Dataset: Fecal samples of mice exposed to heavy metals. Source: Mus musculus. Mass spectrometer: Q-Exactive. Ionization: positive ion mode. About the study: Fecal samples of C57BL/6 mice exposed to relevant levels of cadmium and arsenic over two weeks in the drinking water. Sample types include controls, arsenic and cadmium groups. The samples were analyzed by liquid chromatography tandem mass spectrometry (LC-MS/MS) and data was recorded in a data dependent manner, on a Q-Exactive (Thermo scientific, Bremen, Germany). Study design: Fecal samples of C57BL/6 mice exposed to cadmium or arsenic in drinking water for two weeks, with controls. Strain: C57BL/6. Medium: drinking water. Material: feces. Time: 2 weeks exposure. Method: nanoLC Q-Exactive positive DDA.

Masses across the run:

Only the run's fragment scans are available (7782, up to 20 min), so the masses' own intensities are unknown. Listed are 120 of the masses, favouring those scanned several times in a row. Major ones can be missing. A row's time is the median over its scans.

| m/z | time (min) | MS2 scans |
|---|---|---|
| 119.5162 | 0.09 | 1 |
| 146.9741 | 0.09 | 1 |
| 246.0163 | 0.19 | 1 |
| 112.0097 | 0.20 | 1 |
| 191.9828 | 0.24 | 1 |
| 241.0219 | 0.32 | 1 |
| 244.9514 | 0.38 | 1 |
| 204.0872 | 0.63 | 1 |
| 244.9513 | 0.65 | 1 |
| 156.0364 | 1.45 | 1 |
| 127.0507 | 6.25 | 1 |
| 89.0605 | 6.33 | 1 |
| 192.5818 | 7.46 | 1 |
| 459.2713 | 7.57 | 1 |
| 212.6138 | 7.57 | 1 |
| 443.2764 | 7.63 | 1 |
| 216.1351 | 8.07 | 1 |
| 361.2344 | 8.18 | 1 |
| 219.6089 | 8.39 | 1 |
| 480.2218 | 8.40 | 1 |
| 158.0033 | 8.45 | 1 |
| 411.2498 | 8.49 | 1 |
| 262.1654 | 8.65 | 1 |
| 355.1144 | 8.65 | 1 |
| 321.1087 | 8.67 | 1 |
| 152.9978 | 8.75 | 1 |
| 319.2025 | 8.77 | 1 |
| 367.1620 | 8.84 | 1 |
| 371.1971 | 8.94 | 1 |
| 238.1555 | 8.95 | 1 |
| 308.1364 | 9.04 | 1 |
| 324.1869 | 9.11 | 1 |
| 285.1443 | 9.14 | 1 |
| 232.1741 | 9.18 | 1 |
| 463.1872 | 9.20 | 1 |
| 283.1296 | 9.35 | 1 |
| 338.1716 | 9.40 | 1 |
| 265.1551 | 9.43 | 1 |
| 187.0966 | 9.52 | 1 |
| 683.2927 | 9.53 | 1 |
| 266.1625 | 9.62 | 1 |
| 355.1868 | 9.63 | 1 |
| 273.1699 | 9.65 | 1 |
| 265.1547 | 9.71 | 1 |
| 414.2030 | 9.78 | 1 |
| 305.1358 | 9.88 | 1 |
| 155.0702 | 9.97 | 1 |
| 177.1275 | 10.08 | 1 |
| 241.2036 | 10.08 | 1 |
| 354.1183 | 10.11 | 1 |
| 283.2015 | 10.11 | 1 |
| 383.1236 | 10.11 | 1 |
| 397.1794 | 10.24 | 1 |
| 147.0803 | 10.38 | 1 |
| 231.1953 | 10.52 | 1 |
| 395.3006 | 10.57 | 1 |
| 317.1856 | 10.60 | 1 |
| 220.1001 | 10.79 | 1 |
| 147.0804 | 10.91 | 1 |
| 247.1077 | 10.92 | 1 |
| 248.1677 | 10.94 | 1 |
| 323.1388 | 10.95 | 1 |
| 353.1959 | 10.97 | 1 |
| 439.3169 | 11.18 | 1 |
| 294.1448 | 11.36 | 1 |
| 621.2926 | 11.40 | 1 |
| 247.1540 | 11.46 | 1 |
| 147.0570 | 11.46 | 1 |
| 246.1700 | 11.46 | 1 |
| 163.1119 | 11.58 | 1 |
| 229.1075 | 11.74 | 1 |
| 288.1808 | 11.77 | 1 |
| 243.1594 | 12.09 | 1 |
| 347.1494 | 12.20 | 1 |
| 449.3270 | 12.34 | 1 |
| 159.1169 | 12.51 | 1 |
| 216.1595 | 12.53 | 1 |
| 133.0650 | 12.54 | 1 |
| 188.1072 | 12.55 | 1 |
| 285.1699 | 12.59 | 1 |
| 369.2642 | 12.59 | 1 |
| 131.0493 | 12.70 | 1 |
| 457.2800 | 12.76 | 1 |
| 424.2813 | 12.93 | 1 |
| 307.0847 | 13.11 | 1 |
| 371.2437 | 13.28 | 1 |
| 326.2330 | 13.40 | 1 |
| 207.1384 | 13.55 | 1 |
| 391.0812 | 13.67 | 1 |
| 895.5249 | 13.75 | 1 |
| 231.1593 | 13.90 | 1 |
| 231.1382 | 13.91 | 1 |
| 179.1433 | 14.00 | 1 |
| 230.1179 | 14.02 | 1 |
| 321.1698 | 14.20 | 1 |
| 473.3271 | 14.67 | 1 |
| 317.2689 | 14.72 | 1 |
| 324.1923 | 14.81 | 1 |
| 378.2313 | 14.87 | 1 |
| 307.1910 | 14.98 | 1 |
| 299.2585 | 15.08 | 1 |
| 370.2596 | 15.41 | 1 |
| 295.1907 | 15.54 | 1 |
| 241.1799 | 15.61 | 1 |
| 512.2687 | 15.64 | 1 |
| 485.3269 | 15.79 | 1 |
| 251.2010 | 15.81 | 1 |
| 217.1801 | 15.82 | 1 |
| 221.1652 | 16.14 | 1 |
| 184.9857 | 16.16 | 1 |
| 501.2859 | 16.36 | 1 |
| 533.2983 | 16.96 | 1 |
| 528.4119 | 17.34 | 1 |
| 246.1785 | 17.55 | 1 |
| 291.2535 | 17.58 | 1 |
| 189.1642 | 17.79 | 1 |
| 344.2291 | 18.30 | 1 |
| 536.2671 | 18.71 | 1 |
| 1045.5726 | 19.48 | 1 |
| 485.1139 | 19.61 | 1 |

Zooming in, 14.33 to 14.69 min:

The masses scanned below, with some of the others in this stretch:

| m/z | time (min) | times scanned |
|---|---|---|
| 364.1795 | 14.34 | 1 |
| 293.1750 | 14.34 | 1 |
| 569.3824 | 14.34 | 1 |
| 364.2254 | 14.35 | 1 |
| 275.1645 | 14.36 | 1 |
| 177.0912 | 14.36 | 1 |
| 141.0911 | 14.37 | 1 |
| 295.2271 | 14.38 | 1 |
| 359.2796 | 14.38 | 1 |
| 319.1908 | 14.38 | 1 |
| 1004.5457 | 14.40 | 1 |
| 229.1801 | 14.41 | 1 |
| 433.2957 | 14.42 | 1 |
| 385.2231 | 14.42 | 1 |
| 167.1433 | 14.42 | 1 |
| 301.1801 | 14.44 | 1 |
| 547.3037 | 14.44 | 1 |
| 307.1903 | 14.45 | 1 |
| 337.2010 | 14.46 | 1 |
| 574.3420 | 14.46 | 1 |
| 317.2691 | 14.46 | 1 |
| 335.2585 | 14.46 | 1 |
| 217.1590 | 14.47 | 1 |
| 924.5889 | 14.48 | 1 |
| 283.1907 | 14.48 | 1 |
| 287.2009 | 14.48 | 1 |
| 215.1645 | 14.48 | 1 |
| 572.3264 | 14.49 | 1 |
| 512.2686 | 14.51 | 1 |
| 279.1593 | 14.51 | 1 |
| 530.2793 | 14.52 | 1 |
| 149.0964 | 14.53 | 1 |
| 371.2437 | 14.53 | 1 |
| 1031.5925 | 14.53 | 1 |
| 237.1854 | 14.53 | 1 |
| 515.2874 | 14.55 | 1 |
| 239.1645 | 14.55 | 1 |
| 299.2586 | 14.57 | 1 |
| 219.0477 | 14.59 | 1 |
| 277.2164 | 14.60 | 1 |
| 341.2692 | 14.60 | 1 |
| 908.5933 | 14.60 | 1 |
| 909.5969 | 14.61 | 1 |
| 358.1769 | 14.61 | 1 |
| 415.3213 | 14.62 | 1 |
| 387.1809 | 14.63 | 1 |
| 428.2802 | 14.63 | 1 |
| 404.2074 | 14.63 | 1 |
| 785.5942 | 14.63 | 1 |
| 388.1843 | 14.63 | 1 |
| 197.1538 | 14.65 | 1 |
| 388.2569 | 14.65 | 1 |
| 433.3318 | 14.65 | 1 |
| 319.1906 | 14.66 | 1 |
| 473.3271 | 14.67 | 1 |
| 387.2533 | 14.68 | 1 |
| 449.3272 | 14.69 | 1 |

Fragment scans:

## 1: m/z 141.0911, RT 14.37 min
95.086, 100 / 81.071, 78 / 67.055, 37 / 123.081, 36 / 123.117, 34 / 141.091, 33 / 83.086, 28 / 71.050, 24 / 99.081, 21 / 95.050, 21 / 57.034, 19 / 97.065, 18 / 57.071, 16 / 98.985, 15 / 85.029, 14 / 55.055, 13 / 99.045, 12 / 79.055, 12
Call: Composition C8H13O2+; not identified further.
Peak assignments:
- 141.091 = precursor
- 123.081 = C8H11O+
- 99.081 = C6H11O+
- 99.045 = C5H7O2+
- 97.065 = C6H9O+
- 95.086 = C7H11+
- 95.050 = C6H7O+
- 85.029 = C4H5O2+
- 83.086 = C6H11+
- 81.071 = C6H9+
- 79.055 = C6H7+
- 71.050 = C4H7O+
- 67.055 = C5H7+
- 57.071 = C4H9+
- 57.034 = C3H5O+
- 55.055 = C4H7+

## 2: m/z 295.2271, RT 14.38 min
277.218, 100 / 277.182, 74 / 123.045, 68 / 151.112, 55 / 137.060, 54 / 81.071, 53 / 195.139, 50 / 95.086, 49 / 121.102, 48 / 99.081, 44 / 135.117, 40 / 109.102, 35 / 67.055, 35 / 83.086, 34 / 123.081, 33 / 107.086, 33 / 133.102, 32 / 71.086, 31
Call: Composition C18H31O3+; not identified further.
Peak assignments:
- 277.218 = C18H29O2+
- 195.139 = C12H19O2+
- 151.112 = C10H15O+
- 137.060 = C8H9O2+
- 135.117 = C10H15+
- 133.102 = C10H13+
- 123.081 = C8H11O+
- 123.045 = C7H7O2+
- 121.102 = C9H13+
- 109.102 = C8H13+
- 107.086 = C8H11+
- 99.081 = C6H11O+
- 95.086 = C7H11+
- 83.086 = C6H11+
- 81.071 = C6H9+
- 71.086 = C5H11+
- 67.055 = C5H7+

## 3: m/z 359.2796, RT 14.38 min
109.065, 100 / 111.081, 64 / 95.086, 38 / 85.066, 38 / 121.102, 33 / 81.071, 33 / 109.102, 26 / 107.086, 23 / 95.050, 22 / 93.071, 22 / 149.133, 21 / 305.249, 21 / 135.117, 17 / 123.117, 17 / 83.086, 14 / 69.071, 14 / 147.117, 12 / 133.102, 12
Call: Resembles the [M+H]+ spectrum of 11-deoxy Prostaglandin F1-beta (CCCCCC(O)C=CC1CCC(O)C1CCCCCCC(=O)O, m/z 341.2686); the precursor differs by +H2O. That gives C20H39O5+. The scaffold is a hypothesis.
Peak assignments:
- 305.249 = C20H33O2+
- 149.133 = C11H17+
- 147.117 = C11H15+
- 135.117 = C10H15+
- 133.102 = C10H13+
- 123.117 = C9H15+
- 121.102 = C9H13+
- 111.081 = C7H11O+
- 109.102 = C8H13+
- 109.065 = C7H9O+
- 107.086 = C8H11+
- 95.086 = C7H11+
- 93.071 = C7H9+
- 85.066 = C5H9O+
- 83.086 = C6H11+
- 81.071 = C6H9+
- 69.071 = C5H9+

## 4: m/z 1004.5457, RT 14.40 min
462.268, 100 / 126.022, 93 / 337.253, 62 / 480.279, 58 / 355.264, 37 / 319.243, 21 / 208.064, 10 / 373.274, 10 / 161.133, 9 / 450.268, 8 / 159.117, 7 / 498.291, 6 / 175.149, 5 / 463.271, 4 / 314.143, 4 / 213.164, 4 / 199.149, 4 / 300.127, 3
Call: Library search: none. No confident formula. By mass alone: 161.133 C12H17+, 159.117 C12H15+.

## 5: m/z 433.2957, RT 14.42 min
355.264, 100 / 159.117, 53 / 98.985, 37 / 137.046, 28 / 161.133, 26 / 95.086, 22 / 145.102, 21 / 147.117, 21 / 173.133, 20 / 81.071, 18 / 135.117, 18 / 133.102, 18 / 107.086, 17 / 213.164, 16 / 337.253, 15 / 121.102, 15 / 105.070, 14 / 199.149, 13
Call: Composition C26H41O5+; not identified further. Likely class: Steroids and steroid derivatives.
Peak assignments:
- 355.264 = C24H35O2+
- 337.253 = C24H33O+
- 213.164 = C16H21+
- 199.149 = C15H19+
- 173.133 = C13H17+
- 161.133 = C12H17+
- 159.117 = C12H15+
- 147.117 = C11H15+
- 145.102 = C11H13+
- 135.117 = C10H15+
- 133.102 = C10H13+
- 121.102 = C9H13+
- 107.086 = C8H11+
- 105.070 = C8H9+
- 95.086 = C7H11+
- 81.071 = C6H9+

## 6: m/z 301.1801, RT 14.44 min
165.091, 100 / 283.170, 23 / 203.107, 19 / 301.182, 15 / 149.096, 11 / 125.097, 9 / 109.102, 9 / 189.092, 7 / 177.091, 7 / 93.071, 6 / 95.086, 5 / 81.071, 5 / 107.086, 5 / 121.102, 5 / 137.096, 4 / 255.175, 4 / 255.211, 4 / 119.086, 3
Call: Composition C19H25O3+; not identified further.
Peak assignments:
- 301.182 = precursor
- 283.170 = C19H23O2+
- 203.107 = C13H15O2+
- 189.092 = C12H13O2+
- 177.091 = C11H13O2+
- 165.091 = C10H13O2+
- 149.096 = C10H13O+
- 137.096 = C9H13O+
- 125.097 = C8H13O+
- 121.102 = C9H13+
- 109.102 = C8H13+
- 107.086 = C8H11+
- 95.086 = C7H11+
- 93.071 = C7H9+
- 81.071 = C6H9+

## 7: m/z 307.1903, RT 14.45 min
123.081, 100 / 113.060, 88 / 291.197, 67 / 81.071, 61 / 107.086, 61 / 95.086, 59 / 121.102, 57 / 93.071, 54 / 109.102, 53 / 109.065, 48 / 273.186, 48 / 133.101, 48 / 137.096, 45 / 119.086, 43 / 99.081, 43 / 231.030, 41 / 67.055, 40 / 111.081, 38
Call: Tentatively the lipid FA 18:5;O2 (C18H26O4, [M+H]+).
Peak assignments:
- 137.096 = C9H13O+
- 133.101 = C10H13+
- 123.081 = C8H11O+
- 121.102 = C9H13+
- 119.086 = C9H11+
- 113.060 = C6H9O2+
- 111.081 = C7H11O+
- 109.102 = C8H13+
- 109.065 = C7H9O+
- 107.086 = C8H11+
- 99.081 = C6H11O+
- 95.086 = C7H11+
- 93.071 = C7H9+
- 81.071 = C6H9+
- 67.055 = C5H7+

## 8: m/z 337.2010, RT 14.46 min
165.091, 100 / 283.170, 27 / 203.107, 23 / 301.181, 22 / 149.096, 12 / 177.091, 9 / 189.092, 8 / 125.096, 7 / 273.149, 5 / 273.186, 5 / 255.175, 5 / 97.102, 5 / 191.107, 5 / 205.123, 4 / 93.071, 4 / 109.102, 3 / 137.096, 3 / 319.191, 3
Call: Composition C19H29O5+; not identified further.
Peak assignments:
- 301.181 = C19H25O3+
- 283.170 = C19H23O2+
- 273.186 = C18H25O2+
- 273.149 = C17H21O3+
- 255.175 = C18H23O+
- 205.123 = C13H17O2+
- 203.107 = C13H15O2+
- 191.107 = C12H15O2+
- 189.092 = C12H13O2+
- 177.091 = C11H13O2+
- 165.091 = C10H13O2+
- 149.096 = C10H13O+
- 125.096 = C8H13O+
- 97.102 = C7H13+
- 93.071 = C7H9+

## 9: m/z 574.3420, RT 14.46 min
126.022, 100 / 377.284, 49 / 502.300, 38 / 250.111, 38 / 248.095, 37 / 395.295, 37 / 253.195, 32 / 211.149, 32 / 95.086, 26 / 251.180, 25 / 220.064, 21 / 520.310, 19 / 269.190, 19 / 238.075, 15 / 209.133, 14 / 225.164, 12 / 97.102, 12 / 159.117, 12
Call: Likely CC(CCC(O)C(C)C(=O)NCCS(=O)(=O)O)C1CCC2C3C(O)CC4CC(O)CCC4(C)C3CC(O)C12C or a close isomer (C29H51NO8S, [M+H]+). Likely class: Steroids and steroid derivatives.
Peak assignments:
- 520.310 = C29H46NO5S+
- 502.300 = C29H44NO4S+
- 395.295 = C27H39O2+
- 377.284 = C27H37O+
- 269.190 = C19H25O+
- 253.195 = C19H25+
- 251.180 = C19H23+
- 250.111 = C10H20NO4S+
- 248.095 = C10H18NO4S+
- 238.075 = C8H16NO5S+
- 225.164 = C17H21+
- 220.064 = C8H14NO4S+
- 211.149 = C16H19+
- 209.133 = C16H17+
- 159.117 = C12H15+
- 126.022 = C2H8NO3S+
- 97.102 = C7H13+
- 95.086 = C7H11+

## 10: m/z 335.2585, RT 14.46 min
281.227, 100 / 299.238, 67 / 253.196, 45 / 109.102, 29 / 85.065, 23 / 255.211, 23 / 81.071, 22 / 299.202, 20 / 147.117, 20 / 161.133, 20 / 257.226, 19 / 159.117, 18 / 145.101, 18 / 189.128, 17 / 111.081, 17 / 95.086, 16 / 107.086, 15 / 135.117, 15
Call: Composition C21H35O3+; not identified further. Likely class: Steroids and steroid derivatives.
Peak assignments:
- 299.238 = C21H31O+
- 281.227 = C21H29+
- 257.226 = C19H29+
- 255.211 = C19H27+
- 253.196 = C19H25+
- 189.128 = C13H17O+
- 161.133 = C12H17+
- 159.117 = C12H15+
- 147.117 = C11H15+
- 145.101 = C11H13+
- 135.117 = C10H15+
- 111.081 = C7H11O+
- 109.102 = C8H13+
- 107.086 = C8H11+
- 95.086 = C7H11+
- 85.065 = C5H9O+
- 81.071 = C6H9+

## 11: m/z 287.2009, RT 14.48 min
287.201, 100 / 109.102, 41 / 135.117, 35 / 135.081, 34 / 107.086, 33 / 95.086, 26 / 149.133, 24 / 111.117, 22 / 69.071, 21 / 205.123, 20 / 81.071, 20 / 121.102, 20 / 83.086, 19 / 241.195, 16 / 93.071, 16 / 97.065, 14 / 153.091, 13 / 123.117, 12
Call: Composition C19H27O2+; not identified further.
Peak assignments:
- 287.201 = precursor
- 241.195 = C18H25+
- 205.123 = C13H17O2+
- 153.091 = C9H13O2+
- 149.133 = C11H17+
- 135.117 = C10H15+
- 135.081 = C9H11O+
- 123.117 = C9H15+
- 121.102 = C9H13+
- 111.117 = C8H15+
- 109.102 = C8H13+
- 107.086 = C8H11+
- 97.065 = C6H9O+
- 95.086 = C7H11+
- 93.071 = C7H9+
- 83.086 = C6H11+
- 81.071 = C6H9+
- 69.071 = C5H9+

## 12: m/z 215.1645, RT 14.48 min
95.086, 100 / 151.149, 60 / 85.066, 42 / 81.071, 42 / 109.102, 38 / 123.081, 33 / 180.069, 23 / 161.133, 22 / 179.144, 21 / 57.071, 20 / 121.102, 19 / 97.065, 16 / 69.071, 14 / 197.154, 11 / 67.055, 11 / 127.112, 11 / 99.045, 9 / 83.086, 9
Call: Level 3: related to the [M+H]+ ion of 3-Hydroxydecanoic acid, CCCCCCCC(O)CC(=O)O, with +C2H2 (+26.0157 Da). That gives C12H22O3 ([M+H]+). The link is tentative.
Peak assignments:
- 179.144 = C12H19O+
- 161.133 = C12H17+
- 121.102 = C9H13+
- 109.102 = C8H13+
- 99.045 = C5H7O2+
- 97.065 = C6H9O+
- 95.086 = C7H11+
- 85.066 = C5H9O+
- 83.086 = C6H11+
- 81.071 = C6H9+
- 69.071 = C5H9+
- 67.055 = C5H7+
- 57.071 = C4H9+

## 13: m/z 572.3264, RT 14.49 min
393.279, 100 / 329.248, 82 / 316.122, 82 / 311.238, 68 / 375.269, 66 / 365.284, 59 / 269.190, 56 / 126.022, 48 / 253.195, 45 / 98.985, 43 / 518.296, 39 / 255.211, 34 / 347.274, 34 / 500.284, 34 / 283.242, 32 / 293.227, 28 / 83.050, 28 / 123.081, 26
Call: Ion C29H50NO8S+, likely [M+H]+ of C29H49NO8S; structure open. Likely class: Steroids and steroid derivatives.
Peak assignments:
- 518.296 = C29H44NO5S+
- 500.284 = C29H42NO4S+
- 393.279 = C27H37O2+
- 375.269 = C27H35O+
- 365.284 = C26H37O+
- 347.274 = C26H35+
- 329.248 = C22H33O2+
- 316.122 = C14H22NO5S+
- 311.238 = C22H31O+
- 293.227 = C22H29+
- 283.242 = C21H31+
- 269.190 = C19H25O+
- 255.211 = C19H27+
- 253.195 = C19H25+
- 126.022 = C2H8NO3S+
- 123.081 = C8H11O+
- 83.050 = C5H7O+

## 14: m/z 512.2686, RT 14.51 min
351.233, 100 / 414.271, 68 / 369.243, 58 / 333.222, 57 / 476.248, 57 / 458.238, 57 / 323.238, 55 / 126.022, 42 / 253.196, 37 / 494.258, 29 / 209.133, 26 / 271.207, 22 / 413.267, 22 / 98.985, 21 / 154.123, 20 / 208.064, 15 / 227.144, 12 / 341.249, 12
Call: Composition C26H42NO7S+; not identified further. Likely class: Steroids and steroid derivatives.
Peak assignments:
- 494.258 = C26H40NO6S+
- 476.248 = C26H38NO5S+
- 458.238 = C26H36NO4S+
- 414.271 = C22H40NO4S+
- 369.243 = C24H33O3+
- 351.233 = C24H31O2+
- 341.249 = C23H33O2+
- 333.222 = C24H29O+
- 323.238 = C23H31O+
- 271.207 = C19H27O+
- 253.196 = C19H25+
- 227.144 = C16H19O+
- 209.133 = C16H17+
- 208.064 = C7H14NO4S+
- 154.123 = C9H16NO+
- 126.022 = C2H8NO3S+

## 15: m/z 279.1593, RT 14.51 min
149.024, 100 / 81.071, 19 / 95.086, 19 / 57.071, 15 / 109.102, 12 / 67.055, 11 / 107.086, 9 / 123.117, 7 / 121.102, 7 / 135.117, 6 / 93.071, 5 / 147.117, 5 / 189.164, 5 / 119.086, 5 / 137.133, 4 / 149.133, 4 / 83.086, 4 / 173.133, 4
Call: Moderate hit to Dibutyl phthalate, CCCCOC(=O)c1ccccc1C(=O)OCCCC; C16H22O4 as [M+H]+. The formula is firmer than the structure. Belongs to Benzene and substituted derivatives.
Peak assignments:
- 149.024 = C8H5O3+
- 137.133 = C10H17+
- 135.117 = C10H15+
- 123.117 = C9H15+
- 121.102 = C9H13+
- 119.086 = C9H11+
- 109.102 = C8H13+
- 95.086 = C7H11+
- 93.071 = C7H9+
- 81.071 = C6H9+
- 67.055 = C5H7+

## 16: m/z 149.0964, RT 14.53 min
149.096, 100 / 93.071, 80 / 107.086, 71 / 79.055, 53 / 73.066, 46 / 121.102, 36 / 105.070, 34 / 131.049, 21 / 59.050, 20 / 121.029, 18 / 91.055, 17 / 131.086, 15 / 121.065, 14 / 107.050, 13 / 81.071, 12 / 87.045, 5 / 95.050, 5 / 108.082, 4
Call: Composition C10H13O+; not identified further.
Peak assignments:
- 149.096 = precursor
- 131.086 = C10H11+
- 121.102 = C9H13+
- 121.065 = C8H9O+
- 107.086 = C8H11+
- 107.050 = C7H7O+
- 105.070 = C8H9+
- 95.050 = C6H7O+
- 93.071 = C7H9+
- 91.055 = C7H7+
- 81.071 = C6H9+
- 79.055 = C6H7+
- 73.066 = C4H9O+
- 59.050 = C3H7O+

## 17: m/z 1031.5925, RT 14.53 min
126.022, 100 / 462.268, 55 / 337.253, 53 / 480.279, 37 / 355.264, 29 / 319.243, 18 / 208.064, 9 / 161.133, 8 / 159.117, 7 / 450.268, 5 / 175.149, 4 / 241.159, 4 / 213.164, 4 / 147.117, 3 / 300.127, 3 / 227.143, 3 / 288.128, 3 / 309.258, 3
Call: Composition C52H91N2O14S2+; not identified further. Likely class: Steroids and steroid derivatives.
Peak assignments:
- 462.268 = C26H40NO4S+
- 450.268 = C25H40NO4S+
- 355.264 = C24H35O2+
- 208.064 = C7H14NO4S+
- 175.149 = C13H19+
- 161.133 = C12H17+
- 159.117 = C12H15+
- 126.022 = C2H8NO3S+

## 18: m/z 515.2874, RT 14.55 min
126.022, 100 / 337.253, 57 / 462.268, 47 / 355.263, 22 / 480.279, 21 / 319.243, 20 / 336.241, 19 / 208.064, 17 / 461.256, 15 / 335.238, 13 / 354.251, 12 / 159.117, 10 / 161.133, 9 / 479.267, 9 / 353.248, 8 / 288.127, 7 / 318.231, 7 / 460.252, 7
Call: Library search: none. No confident formula. Neutral losses: 3 H2O to 461.256. By mass alone: 161.133 C12H17+, 159.117 C12H15+.

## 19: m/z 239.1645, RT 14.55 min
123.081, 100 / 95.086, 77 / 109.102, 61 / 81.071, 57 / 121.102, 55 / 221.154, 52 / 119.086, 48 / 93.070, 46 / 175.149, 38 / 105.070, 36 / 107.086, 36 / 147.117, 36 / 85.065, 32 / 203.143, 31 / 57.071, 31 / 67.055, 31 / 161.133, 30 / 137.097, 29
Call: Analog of 1-methyl-4-(6-methylhept-5-en-2-yl)-2,3-dioxabicyclo[2.2.2]oct-5-ene (CC(C)=CCCC(C)C12C=CC(C)(CC1)OO2); mass difference +1.9793, +O -CH2. Formula C14H22O3, [M+H]+. The formula is firmer than the structure.
Peak assignments:
- 221.154 = C14H21O2+
- 203.143 = C14H19O+
- 175.149 = C13H19+
- 161.133 = C12H17+
- 147.117 = C11H15+
- 137.097 = C9H13O+
- 123.081 = C8H11O+
- 121.102 = C9H13+
- 119.086 = C9H11+
- 109.102 = C8H13+
- 107.086 = C8H11+
- 105.070 = C8H9+
- 95.086 = C7H11+
- 93.070 = C7H9+
- 85.065 = C5H9O+
- 81.071 = C6H9+
- 67.055 = C5H7+
- 57.071 = C4H9+

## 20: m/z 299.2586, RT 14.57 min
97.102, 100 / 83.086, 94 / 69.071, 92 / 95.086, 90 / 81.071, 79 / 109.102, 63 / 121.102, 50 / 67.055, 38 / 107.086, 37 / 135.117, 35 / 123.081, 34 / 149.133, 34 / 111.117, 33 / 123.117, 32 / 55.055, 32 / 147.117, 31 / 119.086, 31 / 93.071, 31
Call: Composition C18H35O3+; not identified further.
Peak assignments:
- 149.133 = C11H17+
- 147.117 = C11H15+
- 135.117 = C10H15+
- 123.117 = C9H15+
- 123.081 = C8H11O+
- 121.102 = C9H13+
- 119.086 = C9H11+
- 111.117 = C8H15+
- 109.102 = C8H13+
- 107.086 = C8H11+
- 97.102 = C7H13+
- 95.086 = C7H11+
- 93.071 = C7H9+
- 83.086 = C6H11+
- 81.071 = C6H9+
- 69.071 = C5H9+
- 67.055 = C5H7+
- 55.055 = C4H7+

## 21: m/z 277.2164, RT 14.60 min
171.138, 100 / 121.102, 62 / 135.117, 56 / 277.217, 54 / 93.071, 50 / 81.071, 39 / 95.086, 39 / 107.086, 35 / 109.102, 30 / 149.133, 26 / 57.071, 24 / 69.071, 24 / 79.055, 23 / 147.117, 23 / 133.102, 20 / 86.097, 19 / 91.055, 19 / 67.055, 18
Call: The ion is best explained as C18H29O2+.
Peak assignments:
- 277.217 = precursor
- 171.138 = C10H19O2+
- 149.133 = C11H17+
- 147.117 = C11H15+
- 135.117 = C10H15+
- 133.102 = C10H13+
- 121.102 = C9H13+
- 109.102 = C8H13+
- 107.086 = C8H11+
- 95.086 = C7H11+
- 93.071 = C7H9+
- 91.055 = C7H7+
- 81.071 = C6H9+
- 79.055 = C6H7+
- 69.071 = C5H9+
- 67.055 = C5H7+
- 57.071 = C4H9+

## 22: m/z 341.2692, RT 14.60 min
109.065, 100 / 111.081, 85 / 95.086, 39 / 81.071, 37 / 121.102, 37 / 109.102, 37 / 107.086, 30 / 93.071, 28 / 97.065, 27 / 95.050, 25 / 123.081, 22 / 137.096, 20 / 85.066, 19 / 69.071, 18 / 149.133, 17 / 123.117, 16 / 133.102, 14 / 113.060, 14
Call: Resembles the [M+H]+ spectrum of methyl (2E,4E,8E)-7,13-dihydroxy-4,8,12-trimethyltetradeca-2,4,8-trienoate (COC(=O)C=CC(C)=CCC(O)C(C)=CCCC(C)C(C)O, m/z 311.2217); the precursor differs by +C2H6. Likely C20H36O4, observed as [M+H]+. The scaffold is a hypothesis.
Peak assignments:
- 149.133 = C11H17+
- 133.102 = C10H13+
- 123.117 = C9H15+
- 123.081 = C8H11O+
- 121.102 = C9H13+
- 113.060 = C6H9O2+
- 111.081 = C7H11O+
- 109.102 = C8H13+
- 109.065 = C7H9O+
- 107.086 = C8H11+
- 97.065 = C6H9O+
- 95.086 = C7H11+
- 95.050 = C6H7O+
- 93.071 = C7H9+
- 85.066 = C5H9O+
- 81.071 = C6H9+
- 69.071 = C5H9+

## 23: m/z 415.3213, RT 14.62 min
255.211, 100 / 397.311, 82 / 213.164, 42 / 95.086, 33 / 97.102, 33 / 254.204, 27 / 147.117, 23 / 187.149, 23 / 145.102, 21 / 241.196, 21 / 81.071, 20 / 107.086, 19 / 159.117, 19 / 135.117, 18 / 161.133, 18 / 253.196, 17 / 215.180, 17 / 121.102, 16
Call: Composition C27H43O3+; not identified further. Likely class: Steroids and steroid derivatives.
Peak assignments:
- 397.311 = C27H41O2+
- 255.211 = C19H27+
- 254.204 = C19H26+•
- 253.196 = C19H25+
- 241.196 = C18H25+
- 215.180 = C16H23+
- 213.164 = C16H21+
- 187.149 = C14H19+
- 161.133 = C12H17+
- 159.117 = C12H15+
- 147.117 = C11H15+
- 145.102 = C11H13+
- 135.117 = C10H15+
- 121.102 = C9H13+
- 107.086 = C8H11+
- 97.102 = C7H13+
- 95.086 = C7H11+
- 81.071 = C6H9+

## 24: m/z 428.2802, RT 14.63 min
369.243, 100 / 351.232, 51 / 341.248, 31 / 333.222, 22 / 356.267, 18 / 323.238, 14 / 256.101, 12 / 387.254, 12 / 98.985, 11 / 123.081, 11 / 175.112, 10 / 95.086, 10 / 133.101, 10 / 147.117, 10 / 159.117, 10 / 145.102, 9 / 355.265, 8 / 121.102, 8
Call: Composition C26H38NO4+; not identified further. This ion alone may not settle the call.
Peak assignments:
- 387.254 = C24H35O4+
- 369.243 = C24H33O3+
- 355.265 = C24H35O2+
- 351.232 = C24H31O2+
- 341.248 = C23H33O2+
- 333.222 = C24H29O+
- 323.238 = C23H31O+
- 175.112 = C12H15O+
- 159.117 = C12H15+
- 147.117 = C11H15+
- 145.102 = C11H13+
- 133.101 = C10H13+
- 123.081 = C8H11O+
- 121.102 = C9H13+
- 95.086 = C7H11+

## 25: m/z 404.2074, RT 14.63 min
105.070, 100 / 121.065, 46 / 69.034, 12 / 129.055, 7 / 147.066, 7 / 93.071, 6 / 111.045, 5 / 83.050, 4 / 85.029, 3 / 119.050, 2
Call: Ion C22H30NO6+, likely [M+NH4]+ of C22H26O6; structure open.
Peak assignments:
- 147.066 = C6H11O4+
- 129.055 = C6H9O3+
- 121.065 = C8H9O+
- 111.045 = C6H7O2+
- 105.070 = C8H9+
- 93.071 = C7H9+
- 69.034 = C4H5O+
Structure candidates for C22H26O6 [M+NH4]+, most likely first:
- Cc1ccc(C2OC3COC(c4ccc(C)cc4)OC3C(C(O)CO)O2)cc1 (47%)
- Cc1ccc(C2OCC(C(O)C(O)C3COC(c4ccc(C)cc4)O3)O2)cc1 (9%)
- Cc1ccccc1C1OC2COC(c3ccccc3C)OC2C(C(O)CO)O1 (4%)
- Cc1ccc(C2OCC(C3OC(c4ccc(C)cc4)OC3C(O)CO)O2)cc1 (3%)
- none of these (37%)

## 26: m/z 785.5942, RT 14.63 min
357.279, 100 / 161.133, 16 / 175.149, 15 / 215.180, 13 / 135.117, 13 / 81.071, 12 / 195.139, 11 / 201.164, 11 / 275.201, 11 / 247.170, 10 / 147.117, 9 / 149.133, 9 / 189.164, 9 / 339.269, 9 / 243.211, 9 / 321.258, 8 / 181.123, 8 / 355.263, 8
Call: Composition C48H81O8+; not identified further. Likely class: Steroids and steroid derivatives.
Peak assignments:
- 357.279 = C24H37O2+
- 339.269 = C24H35O+
- 321.258 = C24H33+
- 275.201 = C18H27O2+
- 247.170 = C16H23O2+
- 243.211 = C18H27+
- 215.180 = C16H23+
- 201.164 = C15H21+
- 195.139 = C12H19O2+
- 189.164 = C14H21+
- 181.123 = C11H17O2+
- 175.149 = C13H19+
- 161.133 = C12H17+
- 149.133 = C11H17+
- 147.117 = C11H15+
- 135.117 = C10H15+
- 81.071 = C6H9+

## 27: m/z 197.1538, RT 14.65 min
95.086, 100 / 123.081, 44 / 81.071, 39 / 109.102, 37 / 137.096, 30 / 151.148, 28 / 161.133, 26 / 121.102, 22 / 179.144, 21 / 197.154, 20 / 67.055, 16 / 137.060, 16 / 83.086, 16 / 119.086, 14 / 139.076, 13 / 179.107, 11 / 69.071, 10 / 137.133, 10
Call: Composition C12H21O2+; not identified further.
Peak assignments:
- 197.154 = precursor
- 179.144 = C12H19O+
- 161.133 = C12H17+
- 151.148 = C11H19+
- 139.076 = C8H11O2+
- 137.133 = C10H17+
- 137.096 = C9H13O+
- 123.081 = C8H11O+
- 121.102 = C9H13+
- 119.086 = C9H11+
- 109.102 = C8H13+
- 95.086 = C7H11+
- 83.086 = C6H11+
- 81.071 = C6H9+
- 69.071 = C5H9+
- 67.055 = C5H7+

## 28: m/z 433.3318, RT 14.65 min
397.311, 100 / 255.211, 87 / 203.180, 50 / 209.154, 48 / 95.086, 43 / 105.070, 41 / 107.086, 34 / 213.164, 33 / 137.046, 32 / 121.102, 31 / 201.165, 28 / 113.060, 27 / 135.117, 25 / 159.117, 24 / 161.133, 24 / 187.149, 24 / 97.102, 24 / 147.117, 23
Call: Composition C27H45O4+; not identified further. Likely class: Steroids and steroid derivatives.
Peak assignments:
- 397.311 = C27H41O2+
- 255.211 = C19H27+
- 213.164 = C16H21+
- 209.154 = C13H21O2+
- 203.180 = C15H23+
- 201.165 = C15H21+
- 187.149 = C14H19+
- 161.133 = C12H17+
- 159.117 = C12H15+
- 147.117 = C11H15+
- 135.117 = C10H15+
- 121.102 = C9H13+
- 113.060 = C6H9O2+
- 107.086 = C8H11+
- 105.070 = C8H9+
- 97.102 = C7H13+
- 95.086 = C7H11+
Structure candidates, most likely first:
- CC(CCCC(C)C1C(O)CC2C3C(O)CC4CC(O)CCC4(C)C3CCC21C)C(=O)O as [M+H-H2O]+ (18%)
- 3beta,4beta-dihydroxycholest-5-en-26-oate, CC(CCCC(C)C1CCC2C3CC=C4C(O)C(O)CCC4(C)C3CCC12C)C(=O)O as [M+H]+ (5%)
- CC(CCCC(C)C1CC(O)C2C3C(O)CC4CC(O)CCC4(C)C3CCC12C)C(=O)O as [M+H-H2O]+ (3%)
- none of these (74%)

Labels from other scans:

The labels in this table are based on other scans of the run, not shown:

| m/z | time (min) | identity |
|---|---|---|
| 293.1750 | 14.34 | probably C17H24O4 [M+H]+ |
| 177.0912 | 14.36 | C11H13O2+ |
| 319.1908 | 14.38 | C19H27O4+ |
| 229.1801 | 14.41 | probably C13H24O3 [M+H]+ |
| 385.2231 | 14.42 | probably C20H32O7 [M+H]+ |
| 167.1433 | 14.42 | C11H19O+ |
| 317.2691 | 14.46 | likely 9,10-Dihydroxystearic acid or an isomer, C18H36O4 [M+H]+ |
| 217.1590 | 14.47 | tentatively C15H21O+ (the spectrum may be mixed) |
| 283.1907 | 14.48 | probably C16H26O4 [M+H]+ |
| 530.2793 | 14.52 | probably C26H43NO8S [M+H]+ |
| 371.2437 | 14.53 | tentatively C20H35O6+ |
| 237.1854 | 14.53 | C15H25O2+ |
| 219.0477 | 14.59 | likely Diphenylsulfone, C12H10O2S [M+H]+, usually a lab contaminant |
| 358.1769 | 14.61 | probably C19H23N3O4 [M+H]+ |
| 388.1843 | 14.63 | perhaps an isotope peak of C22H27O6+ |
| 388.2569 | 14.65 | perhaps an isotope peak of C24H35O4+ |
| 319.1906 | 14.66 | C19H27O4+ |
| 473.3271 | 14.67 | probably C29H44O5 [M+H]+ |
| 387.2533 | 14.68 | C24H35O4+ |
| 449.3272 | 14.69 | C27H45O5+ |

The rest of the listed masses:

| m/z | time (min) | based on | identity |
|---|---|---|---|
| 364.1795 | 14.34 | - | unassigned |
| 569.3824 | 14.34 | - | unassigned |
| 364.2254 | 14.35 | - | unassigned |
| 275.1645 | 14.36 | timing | probably [M+H-H2O]+ of the molecule that gives 293.1750 (C17H24O4) |
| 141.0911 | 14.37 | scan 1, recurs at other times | C8H13O2+ (perhaps background, or a peak's tail) |
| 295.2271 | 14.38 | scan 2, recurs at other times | C18H31O3+ (perhaps background, or a peak's tail) |
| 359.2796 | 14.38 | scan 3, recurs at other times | C20H39O5+ (perhaps background, or a peak's tail) |
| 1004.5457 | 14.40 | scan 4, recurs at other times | unassigned (perhaps background, or a peak's tail) |
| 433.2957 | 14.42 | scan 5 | C26H41O5+ |
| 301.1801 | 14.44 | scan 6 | C19H25O3+ |
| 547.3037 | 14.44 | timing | probably [M+NH4]+ of the molecule that gives 530.2793 (C26H43NO8S) |
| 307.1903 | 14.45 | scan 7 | tentatively FA 18:5;O2, C18H26O4 [M+H]+ |
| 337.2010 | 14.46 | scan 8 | C19H29O5+ |
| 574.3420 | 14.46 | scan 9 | likely CC(CCC(O)C(C)C(=O)NCCS(=O)(=O)O)C1CCC2C3C(O)CC4CC(O)CCC4(C)C3CC(O)C12C or an isomer, C29H51NO8S [M+H]+ |
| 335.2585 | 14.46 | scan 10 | C21H35O3+ |
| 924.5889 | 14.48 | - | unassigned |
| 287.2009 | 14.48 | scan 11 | C19H27O2+ |
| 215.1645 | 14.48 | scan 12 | probably C12H22O3 [M+H]+ |
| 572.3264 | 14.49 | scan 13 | probably C29H49NO8S [M+H]+ |
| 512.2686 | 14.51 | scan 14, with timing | probably [M+H-H2O]+ of the molecule that gives 530.2793 (C26H43NO8S) |
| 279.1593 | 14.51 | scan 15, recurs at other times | tentatively Dibutyl phthalate or an isomer, C16H22O4 [M+H]+, usually a lab contaminant (perhaps background, or a peak's tail) |
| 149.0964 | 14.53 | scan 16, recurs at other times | C10H13O+ (perhaps background, or a peak's tail) |
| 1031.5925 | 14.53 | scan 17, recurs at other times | C52H91N2O14S2+ (perhaps background, or a peak's tail) |
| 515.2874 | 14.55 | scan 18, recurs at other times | unassigned (perhaps background, or a peak's tail) |
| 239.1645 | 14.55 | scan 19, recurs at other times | probably C14H22O3 [M+H]+ (perhaps background, or a peak's tail) |
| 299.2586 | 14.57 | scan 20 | C18H35O3+ |
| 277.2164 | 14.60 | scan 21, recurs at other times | C18H29O2+ (perhaps background, or a peak's tail) |
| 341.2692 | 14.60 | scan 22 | probably C20H36O4 [M+H]+ |
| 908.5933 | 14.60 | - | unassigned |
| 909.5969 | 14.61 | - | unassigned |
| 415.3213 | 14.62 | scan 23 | C27H43O3+ |
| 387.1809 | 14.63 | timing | probably [M+H]+ of the molecule that gives 404.2074 (C22H26O6) |
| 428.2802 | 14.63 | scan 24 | probably C26H38NO4+ |
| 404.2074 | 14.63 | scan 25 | probably C22H26O6 [M+NH4]+ |
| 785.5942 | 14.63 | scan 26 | C48H81O8+ |
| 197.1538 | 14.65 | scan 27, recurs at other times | C12H21O2+ (perhaps background, or a peak's tail) |
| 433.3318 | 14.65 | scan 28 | C27H45O4+ |

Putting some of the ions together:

- At 14.34 min, 2 masses probably come from one molecule, C17H24O4: 293.1750 [M+H]+ and 275.1645 [M+H-H2O]+.
- At 14.52 min, 3 masses probably come from one molecule, C26H43NO8S: 530.2793 [M+H]+, 547.3037 [M+NH4]+ and 512.2686 [M+H-H2O]+.
- At 14.63 min, 2 masses probably come from one molecule, C22H26O6: 404.2074 [M+NH4]+ and 387.1809 [M+H]+.